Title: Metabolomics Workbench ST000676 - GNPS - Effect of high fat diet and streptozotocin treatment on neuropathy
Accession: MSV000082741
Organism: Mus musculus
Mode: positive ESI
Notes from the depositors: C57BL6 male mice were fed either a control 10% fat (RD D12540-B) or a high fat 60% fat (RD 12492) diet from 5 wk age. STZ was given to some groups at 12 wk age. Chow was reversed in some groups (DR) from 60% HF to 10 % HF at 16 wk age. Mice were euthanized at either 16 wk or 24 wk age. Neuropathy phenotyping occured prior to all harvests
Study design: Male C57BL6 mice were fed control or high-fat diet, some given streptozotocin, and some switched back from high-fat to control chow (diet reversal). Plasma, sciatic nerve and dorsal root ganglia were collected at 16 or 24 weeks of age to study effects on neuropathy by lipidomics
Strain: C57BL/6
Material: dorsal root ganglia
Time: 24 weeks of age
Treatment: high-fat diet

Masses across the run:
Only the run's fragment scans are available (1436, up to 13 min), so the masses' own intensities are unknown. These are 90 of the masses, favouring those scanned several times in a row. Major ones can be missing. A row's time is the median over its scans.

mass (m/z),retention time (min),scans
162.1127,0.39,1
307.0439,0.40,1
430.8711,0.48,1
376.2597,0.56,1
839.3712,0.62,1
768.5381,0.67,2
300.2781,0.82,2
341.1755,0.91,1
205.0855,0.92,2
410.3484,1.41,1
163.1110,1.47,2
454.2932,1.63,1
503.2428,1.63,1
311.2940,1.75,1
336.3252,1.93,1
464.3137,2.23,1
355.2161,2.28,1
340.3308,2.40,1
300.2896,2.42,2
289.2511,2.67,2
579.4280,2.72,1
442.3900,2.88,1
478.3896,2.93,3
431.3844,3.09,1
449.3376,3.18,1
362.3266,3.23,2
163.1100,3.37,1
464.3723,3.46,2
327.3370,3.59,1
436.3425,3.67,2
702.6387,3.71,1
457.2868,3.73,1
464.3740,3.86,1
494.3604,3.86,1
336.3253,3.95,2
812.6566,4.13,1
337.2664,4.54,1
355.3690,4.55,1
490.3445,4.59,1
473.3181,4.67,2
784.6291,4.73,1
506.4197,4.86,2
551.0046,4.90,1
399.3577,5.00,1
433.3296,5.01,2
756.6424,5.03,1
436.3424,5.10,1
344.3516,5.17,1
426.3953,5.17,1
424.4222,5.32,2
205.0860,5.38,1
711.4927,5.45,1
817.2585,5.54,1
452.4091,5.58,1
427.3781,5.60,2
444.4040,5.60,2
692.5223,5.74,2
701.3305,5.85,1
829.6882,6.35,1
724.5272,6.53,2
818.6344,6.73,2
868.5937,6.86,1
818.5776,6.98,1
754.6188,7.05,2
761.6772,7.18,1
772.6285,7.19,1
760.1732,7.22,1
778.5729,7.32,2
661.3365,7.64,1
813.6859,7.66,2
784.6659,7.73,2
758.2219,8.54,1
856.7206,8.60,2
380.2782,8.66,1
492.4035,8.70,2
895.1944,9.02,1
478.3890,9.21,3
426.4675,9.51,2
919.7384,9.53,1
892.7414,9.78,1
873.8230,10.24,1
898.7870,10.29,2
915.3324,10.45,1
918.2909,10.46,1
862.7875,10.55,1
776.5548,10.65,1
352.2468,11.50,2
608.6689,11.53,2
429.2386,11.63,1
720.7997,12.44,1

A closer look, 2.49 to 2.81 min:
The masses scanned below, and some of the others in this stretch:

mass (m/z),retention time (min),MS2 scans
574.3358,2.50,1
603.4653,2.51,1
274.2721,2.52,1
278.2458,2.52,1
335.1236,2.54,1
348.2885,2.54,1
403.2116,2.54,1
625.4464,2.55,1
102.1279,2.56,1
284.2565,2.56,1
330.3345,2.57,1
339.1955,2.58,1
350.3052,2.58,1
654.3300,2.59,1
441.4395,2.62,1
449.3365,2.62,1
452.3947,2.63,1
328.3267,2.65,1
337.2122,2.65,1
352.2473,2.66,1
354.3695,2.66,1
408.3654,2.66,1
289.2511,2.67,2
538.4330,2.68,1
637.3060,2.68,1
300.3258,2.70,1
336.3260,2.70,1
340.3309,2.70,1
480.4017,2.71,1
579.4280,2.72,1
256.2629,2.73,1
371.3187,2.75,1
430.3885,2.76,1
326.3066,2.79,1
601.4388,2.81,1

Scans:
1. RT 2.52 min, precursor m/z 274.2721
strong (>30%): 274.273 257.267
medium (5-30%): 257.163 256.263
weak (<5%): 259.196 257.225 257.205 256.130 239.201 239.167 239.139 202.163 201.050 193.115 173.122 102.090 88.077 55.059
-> Tentative composition C16H36NO2+. A better scan would help confirm this.

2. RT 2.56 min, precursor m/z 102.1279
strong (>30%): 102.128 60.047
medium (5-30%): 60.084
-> Tentative composition C6H16N+.

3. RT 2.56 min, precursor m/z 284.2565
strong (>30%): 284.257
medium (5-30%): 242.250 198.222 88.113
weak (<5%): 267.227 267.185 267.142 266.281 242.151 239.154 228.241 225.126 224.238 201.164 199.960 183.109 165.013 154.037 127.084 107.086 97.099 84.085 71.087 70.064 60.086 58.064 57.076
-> Ion formula C17H34NO2+; adduct and structure open. A better scan would help confirm this.

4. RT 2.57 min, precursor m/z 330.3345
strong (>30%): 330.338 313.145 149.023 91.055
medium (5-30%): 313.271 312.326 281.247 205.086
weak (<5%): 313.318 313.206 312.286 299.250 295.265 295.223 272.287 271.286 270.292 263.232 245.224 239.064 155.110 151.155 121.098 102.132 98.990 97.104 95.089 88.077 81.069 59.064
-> Tentative composition C20H44NO2+.

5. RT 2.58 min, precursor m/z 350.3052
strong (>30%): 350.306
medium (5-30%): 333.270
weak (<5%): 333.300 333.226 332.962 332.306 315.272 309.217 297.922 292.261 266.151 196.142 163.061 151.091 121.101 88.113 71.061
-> Assigned ions: 121.101 C9H13+, 88.113 C5H14N+. Tentative composition C22H40NO2+.

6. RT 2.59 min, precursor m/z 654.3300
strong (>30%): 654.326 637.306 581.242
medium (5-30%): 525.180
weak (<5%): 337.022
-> Tentatively CC(C)(C)c1ccc(OP2(=O)OCC3(CO2)COP(=O)(Oc2ccc(C(C)(C)C)cc2C(C)(C)C)OC3)c(C(C)(C)C)c1 (C33H50O8P2, [M+NH4]+). Estimated probability 0.63.
Candidates for C33H50O8P2 [M+NH4]+, with the chance of each: CC(C)(C)c1ccc(OP2(=O)OCC3(CO2)COP(=O)(Oc2ccc(C(C)(C)C)cc2C(C)(C)C)OC3)c(C(C)(C)C)c1, p=0.63 | other, p=0.37

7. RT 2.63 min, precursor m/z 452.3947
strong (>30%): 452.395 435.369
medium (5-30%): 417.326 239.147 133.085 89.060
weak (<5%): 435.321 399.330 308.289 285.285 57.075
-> [M+NH4]+ of C24H50O6; a weak lead is CCCCCCCCCCCCCCOCCOCCOCCOCCOCCO or something close to it. Estimated probability 0.62.

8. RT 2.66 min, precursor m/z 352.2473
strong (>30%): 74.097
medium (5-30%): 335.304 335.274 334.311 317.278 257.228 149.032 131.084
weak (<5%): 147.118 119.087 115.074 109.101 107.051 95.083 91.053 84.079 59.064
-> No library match. Formula candidates: C20H34NO4+, score 0.62. Fragments with one fitting formula: 74.097 C4H12N+.

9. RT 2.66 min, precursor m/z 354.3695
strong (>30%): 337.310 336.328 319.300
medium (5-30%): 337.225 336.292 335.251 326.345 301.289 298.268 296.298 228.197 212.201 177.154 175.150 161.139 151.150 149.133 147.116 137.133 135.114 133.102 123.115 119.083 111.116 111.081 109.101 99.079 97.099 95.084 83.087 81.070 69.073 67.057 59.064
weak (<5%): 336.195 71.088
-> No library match. Formula: undetermined. Fragments with one fitting formula: 149.133 C11H17+, 137.133 C10H17+, 111.116 C8H15+, 109.101 C8H13+, 81.070 C6H9+.

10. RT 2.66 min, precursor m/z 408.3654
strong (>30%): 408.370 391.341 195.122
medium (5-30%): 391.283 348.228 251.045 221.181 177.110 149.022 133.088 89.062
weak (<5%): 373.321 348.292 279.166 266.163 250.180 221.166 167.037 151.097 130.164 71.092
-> [M+NH4]+ of C22H46O5; a weak lead is 2-[2-[2-(2-tetradecoxyethoxy)ethoxy]ethoxy]ethanol, CCCCCCCCCCCCCCOCCOCCOCCOCCO or something close to it. Estimated probability 0.61. Likely class: Organooxygen compounds.

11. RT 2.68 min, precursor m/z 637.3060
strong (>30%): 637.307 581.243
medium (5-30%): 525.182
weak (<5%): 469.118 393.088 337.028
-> Tentative composition C33H51O8P2+. Another ion of the same compound would help confirm this. Estimated probability 0.69.

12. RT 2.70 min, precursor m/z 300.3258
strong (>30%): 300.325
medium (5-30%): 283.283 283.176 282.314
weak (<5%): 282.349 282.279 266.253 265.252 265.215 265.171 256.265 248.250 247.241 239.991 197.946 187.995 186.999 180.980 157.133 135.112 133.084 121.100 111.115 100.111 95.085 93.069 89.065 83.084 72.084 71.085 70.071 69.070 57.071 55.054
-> C19H42NO+; most likely C19H41NO as [M+H]+. No structure assigned.

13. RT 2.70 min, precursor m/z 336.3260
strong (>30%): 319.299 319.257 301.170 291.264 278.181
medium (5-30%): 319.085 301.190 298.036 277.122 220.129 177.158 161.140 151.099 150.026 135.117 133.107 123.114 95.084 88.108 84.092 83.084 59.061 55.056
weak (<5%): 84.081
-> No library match. Formula: undetermined. Precursor loses NH3 to 319.299. Fragments with one fitting formula: 135.117 C10H15+, 83.084 C6H11+, 59.061 C2H7N2+.

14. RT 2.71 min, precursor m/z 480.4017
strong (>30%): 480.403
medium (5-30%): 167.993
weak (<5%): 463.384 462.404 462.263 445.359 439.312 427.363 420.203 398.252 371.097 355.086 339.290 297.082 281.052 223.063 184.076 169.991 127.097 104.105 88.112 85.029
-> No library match. Formula: undetermined. Fragments with one fitting formula: 88.112 C5H14N+, 85.029 C4H5O2+.

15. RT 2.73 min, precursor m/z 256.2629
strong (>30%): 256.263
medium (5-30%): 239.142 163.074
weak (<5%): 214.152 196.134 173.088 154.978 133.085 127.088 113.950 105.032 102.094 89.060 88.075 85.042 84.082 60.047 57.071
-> Tentative composition C16H34NO+.

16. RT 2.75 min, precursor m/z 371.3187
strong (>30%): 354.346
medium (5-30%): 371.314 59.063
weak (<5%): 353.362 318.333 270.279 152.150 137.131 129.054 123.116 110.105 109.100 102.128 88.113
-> Tentative composition C22H43O4+. A better scan would help confirm this. Much of the strong signal is not assigned to this ion.

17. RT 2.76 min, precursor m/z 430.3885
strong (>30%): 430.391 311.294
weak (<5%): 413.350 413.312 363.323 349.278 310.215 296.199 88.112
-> Tentative composition C25H52NO4+. A better scan would help confirm this. Estimated probability 0.86.

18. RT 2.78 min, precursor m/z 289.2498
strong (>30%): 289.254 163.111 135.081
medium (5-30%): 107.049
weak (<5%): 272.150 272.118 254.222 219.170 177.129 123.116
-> Ion formula C20H33O+; adduct and structure open. Estimated probability 0.99.

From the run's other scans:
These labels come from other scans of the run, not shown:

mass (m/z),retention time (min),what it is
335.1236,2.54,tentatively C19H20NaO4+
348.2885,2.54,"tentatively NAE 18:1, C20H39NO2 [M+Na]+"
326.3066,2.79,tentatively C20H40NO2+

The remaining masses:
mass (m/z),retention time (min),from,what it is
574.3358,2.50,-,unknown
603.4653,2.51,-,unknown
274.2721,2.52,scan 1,tentatively C16H36NO2+
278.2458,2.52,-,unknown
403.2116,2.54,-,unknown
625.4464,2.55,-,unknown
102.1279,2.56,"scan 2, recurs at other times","tentatively C6H16N+ (perhaps background, or a peak's tail)"
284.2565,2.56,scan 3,probably C17H34NO2+
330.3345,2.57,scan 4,tentatively C20H44NO2+
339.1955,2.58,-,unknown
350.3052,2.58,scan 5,tentatively C22H40NO2+
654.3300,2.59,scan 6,"tentatively CC(C)(C)c1ccc(OP2(=O)OCC3(CO2)COP(=O)(Oc2ccc(C(C)(C)C)cc2C(C)(C)C)OC3)c(C(C)(C)C)c1, C33H50O8P2 [M+NH4]+, usually a lab contaminant"
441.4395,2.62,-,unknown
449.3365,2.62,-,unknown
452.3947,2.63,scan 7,"tentatively CCCCCCCCCCCCCCOCCOCCOCCOCCOCCO or an isomer, C24H50O6 [M+NH4]+, usually a lab contaminant"
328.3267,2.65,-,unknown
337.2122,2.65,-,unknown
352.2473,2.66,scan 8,unknown
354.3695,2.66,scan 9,unknown
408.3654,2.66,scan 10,"tentatively 2-[2-[2-(2-tetradecoxyethoxy)ethoxy]ethoxy]ethanol or an isomer, C22H46O5 [M+NH4]+, usually a lab contaminant"
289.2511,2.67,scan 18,C20H33O+
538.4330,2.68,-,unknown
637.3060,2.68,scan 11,tentatively C33H51O8P2+
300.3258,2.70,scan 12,probably C19H41NO [M+H]+
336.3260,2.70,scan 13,unknown
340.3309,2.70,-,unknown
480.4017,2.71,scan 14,unknown
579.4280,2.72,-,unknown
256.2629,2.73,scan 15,tentatively C16H34NO+
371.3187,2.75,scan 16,tentatively C22H43O4+ (the spectrum may be mixed)
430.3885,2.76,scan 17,tentatively C25H52NO4+
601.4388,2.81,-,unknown